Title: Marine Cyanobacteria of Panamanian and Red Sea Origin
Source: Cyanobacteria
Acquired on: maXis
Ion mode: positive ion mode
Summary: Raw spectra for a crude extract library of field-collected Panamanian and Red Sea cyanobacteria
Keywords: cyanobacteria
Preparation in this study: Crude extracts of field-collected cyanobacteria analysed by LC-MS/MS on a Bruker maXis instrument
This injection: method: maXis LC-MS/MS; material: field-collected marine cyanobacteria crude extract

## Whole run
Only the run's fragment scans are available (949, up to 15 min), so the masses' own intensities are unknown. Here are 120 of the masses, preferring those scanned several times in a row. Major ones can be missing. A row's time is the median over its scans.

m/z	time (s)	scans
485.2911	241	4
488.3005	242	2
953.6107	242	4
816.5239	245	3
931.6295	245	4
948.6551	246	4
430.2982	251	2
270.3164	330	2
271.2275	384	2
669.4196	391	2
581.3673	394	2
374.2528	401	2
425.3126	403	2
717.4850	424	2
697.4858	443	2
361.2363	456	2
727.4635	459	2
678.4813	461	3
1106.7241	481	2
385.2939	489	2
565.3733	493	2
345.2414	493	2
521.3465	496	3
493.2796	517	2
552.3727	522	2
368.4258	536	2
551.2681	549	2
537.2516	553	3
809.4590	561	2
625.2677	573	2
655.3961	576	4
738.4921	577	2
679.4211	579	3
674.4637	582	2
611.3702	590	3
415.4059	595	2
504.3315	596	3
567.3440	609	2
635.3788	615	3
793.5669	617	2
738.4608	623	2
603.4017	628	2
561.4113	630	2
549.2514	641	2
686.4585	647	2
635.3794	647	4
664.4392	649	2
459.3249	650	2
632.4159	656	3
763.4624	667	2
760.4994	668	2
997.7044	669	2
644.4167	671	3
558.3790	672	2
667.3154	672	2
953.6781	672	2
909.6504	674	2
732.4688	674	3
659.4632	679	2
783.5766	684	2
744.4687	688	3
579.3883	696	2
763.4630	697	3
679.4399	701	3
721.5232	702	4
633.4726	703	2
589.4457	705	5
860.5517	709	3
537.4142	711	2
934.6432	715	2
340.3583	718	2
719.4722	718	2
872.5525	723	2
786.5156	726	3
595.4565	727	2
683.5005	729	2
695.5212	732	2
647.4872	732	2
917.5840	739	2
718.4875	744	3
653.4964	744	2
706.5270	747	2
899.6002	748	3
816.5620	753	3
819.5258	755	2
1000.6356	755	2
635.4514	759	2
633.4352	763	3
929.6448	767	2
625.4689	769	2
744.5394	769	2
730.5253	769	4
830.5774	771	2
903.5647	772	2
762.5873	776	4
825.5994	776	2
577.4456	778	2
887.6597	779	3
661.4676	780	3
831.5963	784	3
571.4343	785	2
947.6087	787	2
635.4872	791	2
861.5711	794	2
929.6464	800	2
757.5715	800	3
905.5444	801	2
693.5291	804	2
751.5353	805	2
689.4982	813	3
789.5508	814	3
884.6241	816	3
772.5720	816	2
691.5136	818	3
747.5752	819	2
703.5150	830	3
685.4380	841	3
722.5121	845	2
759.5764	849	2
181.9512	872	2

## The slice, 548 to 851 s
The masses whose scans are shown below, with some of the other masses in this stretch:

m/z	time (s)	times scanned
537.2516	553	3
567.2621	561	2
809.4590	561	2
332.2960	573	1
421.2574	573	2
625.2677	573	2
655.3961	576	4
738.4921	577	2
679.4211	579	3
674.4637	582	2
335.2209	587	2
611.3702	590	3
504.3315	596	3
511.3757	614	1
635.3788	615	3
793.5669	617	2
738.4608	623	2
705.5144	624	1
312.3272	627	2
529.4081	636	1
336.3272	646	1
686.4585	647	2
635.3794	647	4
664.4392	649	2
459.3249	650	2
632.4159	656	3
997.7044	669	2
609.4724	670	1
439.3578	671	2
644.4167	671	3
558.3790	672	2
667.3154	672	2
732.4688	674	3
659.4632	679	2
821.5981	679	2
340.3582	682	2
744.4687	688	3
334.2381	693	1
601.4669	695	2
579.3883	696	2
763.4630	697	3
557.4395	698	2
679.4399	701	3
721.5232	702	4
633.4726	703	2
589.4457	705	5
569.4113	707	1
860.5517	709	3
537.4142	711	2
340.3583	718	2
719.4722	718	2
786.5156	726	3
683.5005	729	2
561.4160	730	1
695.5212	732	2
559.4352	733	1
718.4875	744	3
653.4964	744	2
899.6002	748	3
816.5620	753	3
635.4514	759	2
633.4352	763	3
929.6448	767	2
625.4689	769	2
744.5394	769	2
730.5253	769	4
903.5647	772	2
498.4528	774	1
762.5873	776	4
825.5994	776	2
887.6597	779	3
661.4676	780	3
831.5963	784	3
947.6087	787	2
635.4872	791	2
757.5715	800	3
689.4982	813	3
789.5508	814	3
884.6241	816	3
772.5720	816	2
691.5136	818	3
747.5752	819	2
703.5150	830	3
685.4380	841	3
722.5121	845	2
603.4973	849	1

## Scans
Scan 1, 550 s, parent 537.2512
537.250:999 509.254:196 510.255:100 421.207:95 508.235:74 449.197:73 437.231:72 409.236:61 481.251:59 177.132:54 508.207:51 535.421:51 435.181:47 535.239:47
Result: Best ion formula, uncertain: C32H33N4O4+. This scan alone may not settle the call.
Peaks: 537.250 C32H33N4O4+ precursor; 509.254 C31H33N4O3+ loss of CO; 481.251 C31H33N2O3+ loss of CN2O; 449.197 C28H25N4O2+ loss of C4H8O2; 435.181 C27H23N4O2+; 421.207 C27H25N4O+

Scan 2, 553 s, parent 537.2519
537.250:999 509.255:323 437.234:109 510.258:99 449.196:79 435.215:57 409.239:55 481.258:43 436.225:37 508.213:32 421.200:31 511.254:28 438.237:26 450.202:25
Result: Best ion formula, uncertain: C32H33N4O4+.
Peaks: 537.250 C32H33N4O4+ precursor; 509.255 C31H33N4O3+ loss of CO; 481.258 C30H33N4O2+ loss of C2O2; 449.196 C28H25N4O2+ loss of C4H8O2; 437.234 C28H29N4O+; 421.200 C27H25N4O+

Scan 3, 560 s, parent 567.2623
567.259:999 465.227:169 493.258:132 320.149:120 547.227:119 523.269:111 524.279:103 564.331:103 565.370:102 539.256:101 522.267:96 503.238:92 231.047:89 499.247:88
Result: Likely formula C33H34N4O5 ([M+H]+, ion C33H35N4O5+). Class: Tetrapyrroles and derivatives. This scan alone may not settle the call.
Peaks: 567.259 C33H35N4O5+ precursor; 523.269 C32H35N4O3+ loss of CO2; 493.258 C31H33N4O2+ loss of C2H2O3; 465.227 C29H29N4O2+; 320.149 C17H22NO5+

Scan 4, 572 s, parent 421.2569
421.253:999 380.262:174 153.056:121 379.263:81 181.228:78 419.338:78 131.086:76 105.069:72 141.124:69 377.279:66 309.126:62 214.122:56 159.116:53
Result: Best ion formula, uncertain: C25H35F2O3+. This scan alone may not settle the call.

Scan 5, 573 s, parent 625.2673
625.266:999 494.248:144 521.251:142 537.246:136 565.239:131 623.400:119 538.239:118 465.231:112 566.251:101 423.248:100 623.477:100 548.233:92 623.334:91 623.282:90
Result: Best ion formula, uncertain: C32H42NaO11+. This scan alone may not settle the call.

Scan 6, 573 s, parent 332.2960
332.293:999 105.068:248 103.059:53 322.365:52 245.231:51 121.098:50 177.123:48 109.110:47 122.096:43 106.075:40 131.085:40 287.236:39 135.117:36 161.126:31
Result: Best ion formula, uncertain: C22H38NO+.

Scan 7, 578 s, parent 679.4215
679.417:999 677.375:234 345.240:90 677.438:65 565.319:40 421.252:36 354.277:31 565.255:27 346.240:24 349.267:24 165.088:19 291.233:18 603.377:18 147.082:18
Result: Best ion formula, uncertain: C39H60NaO8+. Another ion of the same compound would help confirm this.

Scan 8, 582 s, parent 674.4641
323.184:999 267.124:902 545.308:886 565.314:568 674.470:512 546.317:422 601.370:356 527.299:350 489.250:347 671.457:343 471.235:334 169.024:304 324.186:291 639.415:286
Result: Best ion formula, uncertain: C39H64NO8+. This scan alone may not settle the call.
Peaks: 674.470 C39H64NO8+ precursor; 601.370 C35H53O8+ loss of C4H11N; 545.308 C31H45O8+; 489.250 C27H37O8+; 323.184 C18H27O5+; 267.124 C14H19O5+

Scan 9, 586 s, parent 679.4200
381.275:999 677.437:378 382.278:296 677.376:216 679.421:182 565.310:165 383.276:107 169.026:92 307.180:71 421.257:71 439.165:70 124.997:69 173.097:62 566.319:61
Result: Likely formula C39H60O8 ([M+Na]+, ion C39H60NaO8+). Another ion of the same compound would help confirm this.
Peaks: 679.421 C39H60NaO8+ precursor; 565.310 C32H46NaO7+; 173.097 C12H13O+; 169.026 C9H6NaO2+

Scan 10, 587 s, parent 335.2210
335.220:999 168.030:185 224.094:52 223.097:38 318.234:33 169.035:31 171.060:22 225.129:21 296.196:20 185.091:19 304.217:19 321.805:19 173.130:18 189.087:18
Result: Best ion formula, uncertain: C18H32NaO4+. Another ion of the same compound would help confirm this.

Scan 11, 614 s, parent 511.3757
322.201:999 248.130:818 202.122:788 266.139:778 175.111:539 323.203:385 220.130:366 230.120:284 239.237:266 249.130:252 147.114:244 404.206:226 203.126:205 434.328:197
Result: Best ion formula, uncertain: C28H51N2O6+. Another ion of the same compound would help confirm this.
Peaks: 434.328 C26H44NO4+ loss of C2H7NO2; 322.201 C18H28NO4+; 266.139 C14H20NO4+; 249.130 C18H17O+; 248.130 C14H18NO3+; 239.237 C16H31O+; 230.120 C14H16NO2+; 202.122 C13H16NO+; 175.111 C12H15O+; 147.114 C6H15N2O2+

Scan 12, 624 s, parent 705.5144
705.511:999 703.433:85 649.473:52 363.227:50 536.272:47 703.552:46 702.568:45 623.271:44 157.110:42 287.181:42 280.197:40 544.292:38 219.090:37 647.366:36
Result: Composition C36H74NaO11+; not identified further. Another ion of the same compound would help confirm this.

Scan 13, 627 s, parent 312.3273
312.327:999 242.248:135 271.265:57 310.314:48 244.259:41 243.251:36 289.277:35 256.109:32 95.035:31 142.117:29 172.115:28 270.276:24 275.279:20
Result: Best ion formula, uncertain: C20H42NO+.

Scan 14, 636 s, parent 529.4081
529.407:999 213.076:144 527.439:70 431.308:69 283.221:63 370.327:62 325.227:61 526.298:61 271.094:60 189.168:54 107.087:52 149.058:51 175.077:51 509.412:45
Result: Composition C28H58NaO7+; not identified further. Another ion of the same compound would help confirm this.

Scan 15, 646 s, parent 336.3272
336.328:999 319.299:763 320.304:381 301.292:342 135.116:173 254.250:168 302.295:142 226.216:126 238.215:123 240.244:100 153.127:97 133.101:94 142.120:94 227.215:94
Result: Best ion formula, uncertain: C22H42NO+.
Peaks: 336.328 C22H42NO+ precursor; 319.299 C22H39O+ loss of NH3; 301.292 C22H37+ loss of H2O + NH3; 254.250 C16H32NO+ loss of C6H10; 238.215 C15H28NO+ loss of C7H14; 226.216 C14H28NO+; 153.127 C10H17O+; 135.116 C10H15+; 133.101 C10H13+

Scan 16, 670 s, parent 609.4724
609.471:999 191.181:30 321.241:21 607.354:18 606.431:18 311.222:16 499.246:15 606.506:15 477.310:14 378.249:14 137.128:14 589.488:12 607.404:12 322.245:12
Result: Best ion formula, uncertain: C36H65O7+.

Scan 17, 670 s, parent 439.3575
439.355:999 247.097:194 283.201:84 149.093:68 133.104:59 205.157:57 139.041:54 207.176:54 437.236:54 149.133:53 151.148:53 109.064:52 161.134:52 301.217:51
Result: Best ion formula, uncertain: C30H47O2+. This scan alone may not settle the call.

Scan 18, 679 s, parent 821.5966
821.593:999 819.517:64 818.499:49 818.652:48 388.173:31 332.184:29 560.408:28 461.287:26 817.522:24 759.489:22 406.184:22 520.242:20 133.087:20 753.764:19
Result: Best ion formula, uncertain: C46H87NaO8P+. Another ion of the same compound would help confirm this.

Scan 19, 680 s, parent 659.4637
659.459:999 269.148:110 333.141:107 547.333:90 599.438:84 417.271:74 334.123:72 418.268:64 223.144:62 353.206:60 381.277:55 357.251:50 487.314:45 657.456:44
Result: Likely formula C36H64N2O7 ([M+Na]+, ion C36H64N2NaO7+).
Peaks: 599.438 C34H60N2NaO5+ loss of C2H4O2; 547.333 C28H48N2NaO7+; 487.314 C26H44N2NaO5+

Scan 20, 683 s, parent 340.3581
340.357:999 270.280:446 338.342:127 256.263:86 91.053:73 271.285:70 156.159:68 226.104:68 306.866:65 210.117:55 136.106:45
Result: Composition C22H46NO+; not identified further.

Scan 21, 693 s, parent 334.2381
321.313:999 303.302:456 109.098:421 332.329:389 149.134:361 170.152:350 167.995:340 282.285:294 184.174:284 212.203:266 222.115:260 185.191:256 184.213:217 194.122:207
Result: Best ion formula, uncertain: C20H32NO3+. Some main peaks are unassigned, so the spectrum may be mixed.

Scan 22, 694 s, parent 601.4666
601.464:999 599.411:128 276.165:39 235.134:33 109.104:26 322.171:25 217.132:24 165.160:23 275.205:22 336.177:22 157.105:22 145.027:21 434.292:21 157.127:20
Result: Composition C32H66NaO8+; not identified further. Another ion of the same compound would help confirm this.

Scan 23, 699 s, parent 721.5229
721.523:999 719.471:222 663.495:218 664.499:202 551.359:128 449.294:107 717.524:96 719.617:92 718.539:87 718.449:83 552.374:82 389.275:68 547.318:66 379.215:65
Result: Composition C40H74NaO9+; not identified further. Another ion of the same compound would help confirm this.

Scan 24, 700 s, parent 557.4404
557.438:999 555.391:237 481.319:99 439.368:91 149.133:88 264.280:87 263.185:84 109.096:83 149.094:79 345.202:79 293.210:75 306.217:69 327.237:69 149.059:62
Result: Best ion formula, uncertain: C30H62NaO7+. Another ion of the same compound would help confirm this.

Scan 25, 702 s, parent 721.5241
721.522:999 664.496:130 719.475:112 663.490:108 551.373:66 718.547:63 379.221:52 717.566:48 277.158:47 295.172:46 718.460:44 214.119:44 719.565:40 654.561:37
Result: Best ion formula, uncertain: C40H74NaO9+. Another ion of the same compound would help confirm this.

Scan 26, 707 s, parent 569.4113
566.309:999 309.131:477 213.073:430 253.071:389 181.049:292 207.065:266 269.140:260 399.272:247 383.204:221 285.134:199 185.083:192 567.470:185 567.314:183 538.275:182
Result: Best ion formula, uncertain: C32H57O8+. Another ion of the same compound would help confirm this.
Peaks: 399.272 C22H39O6+; 383.204 C20H31O7+; 309.131 C16H21O6+; 285.134 C14H21O6+; 269.140 C14H21O5+; 253.071 C12H13O6+; 213.073 C10H13O5+; 207.065 C11H11O4+; 181.049 C9H9O4+

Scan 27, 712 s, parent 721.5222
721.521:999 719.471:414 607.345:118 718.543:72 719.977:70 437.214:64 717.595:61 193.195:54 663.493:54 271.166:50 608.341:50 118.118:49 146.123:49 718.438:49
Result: Best ion formula, uncertain: C40H74NaO9+. Another ion of the same compound would help confirm this.

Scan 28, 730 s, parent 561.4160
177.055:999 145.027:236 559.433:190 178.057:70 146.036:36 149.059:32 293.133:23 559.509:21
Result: Likely formula C34H56O6 ([M+H]+, ion C34H57O6+).
Peaks: 177.055 C10H9O3+; 145.027 C9H5O2+
Candidates for C34H56O6 [M+H]+, with the chance of each: COc1cc(C=CC(=O)OCCCCCCCCCCCCCCCCCCCCCCCC(=O)O)ccc1O (in silico) 0.17; other 0.83

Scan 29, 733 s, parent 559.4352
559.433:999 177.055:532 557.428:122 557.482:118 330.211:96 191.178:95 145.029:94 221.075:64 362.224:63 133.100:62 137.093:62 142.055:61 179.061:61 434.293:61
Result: Best ion formula, uncertain: C33H60NaO5+.
Peaks: 559.433 C33H60NaO5+ precursor; 177.055 C10H9O3+; 145.029 C9H5O2+; 137.093 C7H14NaO+

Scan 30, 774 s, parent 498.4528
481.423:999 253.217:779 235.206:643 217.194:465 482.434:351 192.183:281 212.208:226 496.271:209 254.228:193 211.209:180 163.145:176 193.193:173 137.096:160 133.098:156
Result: Best ion formula, uncertain: C30H60NO4+.
Peaks: 481.423 C30H57O4+ loss of NH3; 253.217 C16H29O2+; 235.206 C16H27O+; 217.194 C16H25+; 137.096 C9H13O+

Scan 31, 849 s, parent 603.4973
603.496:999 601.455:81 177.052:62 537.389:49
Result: Best ion formula, uncertain: C38H67O5+.

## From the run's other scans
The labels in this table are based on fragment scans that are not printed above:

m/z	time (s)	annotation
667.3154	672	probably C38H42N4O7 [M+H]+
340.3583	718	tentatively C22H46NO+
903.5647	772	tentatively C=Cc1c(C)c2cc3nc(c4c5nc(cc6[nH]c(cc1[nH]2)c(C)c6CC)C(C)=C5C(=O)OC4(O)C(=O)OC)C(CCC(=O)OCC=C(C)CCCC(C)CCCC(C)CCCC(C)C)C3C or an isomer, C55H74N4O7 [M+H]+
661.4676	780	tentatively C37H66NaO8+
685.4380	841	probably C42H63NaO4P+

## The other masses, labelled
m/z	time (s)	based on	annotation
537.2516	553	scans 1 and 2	tentatively C32H33N4O4+
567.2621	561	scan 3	probably C33H34N4O5 [M+H]+
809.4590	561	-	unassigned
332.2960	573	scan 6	tentatively C22H38NO+
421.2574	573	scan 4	tentatively C25H35F2O3+
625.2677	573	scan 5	tentatively C32H42NaO11+
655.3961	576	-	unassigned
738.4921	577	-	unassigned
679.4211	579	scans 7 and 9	probably C39H60O8 [M+Na]+
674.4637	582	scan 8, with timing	probably [M+NH4]+ of the molecule that gives 679.4211 (C39H60O8)
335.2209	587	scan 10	tentatively C18H32NaO4+
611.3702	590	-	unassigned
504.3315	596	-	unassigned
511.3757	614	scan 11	tentatively C28H51N2O6+
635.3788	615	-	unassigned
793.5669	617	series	probably an ethoxylated polymer, in a series with steps of C2H4O
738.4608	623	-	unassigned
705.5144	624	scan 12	probably C36H74NaO11+, in a PEG-type series, so probably a contaminant
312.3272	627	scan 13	tentatively C20H42NO+
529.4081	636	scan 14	probably C28H58NaO7+, in a PEG-type series, so probably a contaminant
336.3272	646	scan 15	tentatively C22H42NO+
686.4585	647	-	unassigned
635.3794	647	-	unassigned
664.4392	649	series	probably an ethoxylated polymer, in a series with steps of C2H4O
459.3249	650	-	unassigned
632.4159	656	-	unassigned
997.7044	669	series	probably an ethoxylated polymer, in a series with steps of C2H4O
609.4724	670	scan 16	tentatively C36H65O7+
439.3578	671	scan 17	tentatively C30H47O2+
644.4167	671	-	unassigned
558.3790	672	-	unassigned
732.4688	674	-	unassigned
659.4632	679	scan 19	probably C36H64N2O7 [M+Na]+
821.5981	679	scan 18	tentatively C46H87NaO8P+, in a PEG-type series, so probably a contaminant
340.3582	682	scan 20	probably C22H46NO+
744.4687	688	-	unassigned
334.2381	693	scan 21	tentatively C20H32NO3+ (the spectrum may be mixed)
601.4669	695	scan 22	probably C32H66NaO8+
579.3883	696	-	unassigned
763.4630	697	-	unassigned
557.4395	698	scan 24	tentatively C30H62NaO7+
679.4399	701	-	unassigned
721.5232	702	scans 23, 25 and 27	probably C40H74NaO9+, in a PEG-type series, so probably a contaminant
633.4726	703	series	probably an ethoxylated polymer, in a series with steps of C2H4O
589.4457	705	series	probably an ethoxylated polymer, in a series with steps of C2H4O
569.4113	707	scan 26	tentatively C32H57O8+
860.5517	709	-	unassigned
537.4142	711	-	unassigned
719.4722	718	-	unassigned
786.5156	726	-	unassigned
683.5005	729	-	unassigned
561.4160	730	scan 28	probably C34H56O6 [M+H]+
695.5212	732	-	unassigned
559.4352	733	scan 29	tentatively C33H60NaO5+
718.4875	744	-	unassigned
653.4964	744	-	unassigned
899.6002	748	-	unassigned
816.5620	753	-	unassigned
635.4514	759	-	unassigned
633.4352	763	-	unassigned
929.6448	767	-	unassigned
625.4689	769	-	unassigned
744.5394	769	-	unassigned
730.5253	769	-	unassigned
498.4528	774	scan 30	tentatively C30H60NO4+
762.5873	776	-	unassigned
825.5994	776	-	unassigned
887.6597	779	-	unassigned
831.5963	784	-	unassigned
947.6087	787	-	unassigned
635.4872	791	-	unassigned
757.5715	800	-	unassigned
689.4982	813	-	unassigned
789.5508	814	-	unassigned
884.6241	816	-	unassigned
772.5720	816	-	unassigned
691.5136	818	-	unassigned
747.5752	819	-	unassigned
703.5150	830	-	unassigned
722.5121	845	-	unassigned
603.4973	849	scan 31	tentatively C38H67O5+

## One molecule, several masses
- At 579 s, 2 masses probably come from one molecule, C39H60O8: 679.4211 [M+Na]+ and 674.4637 [M+NH4]+.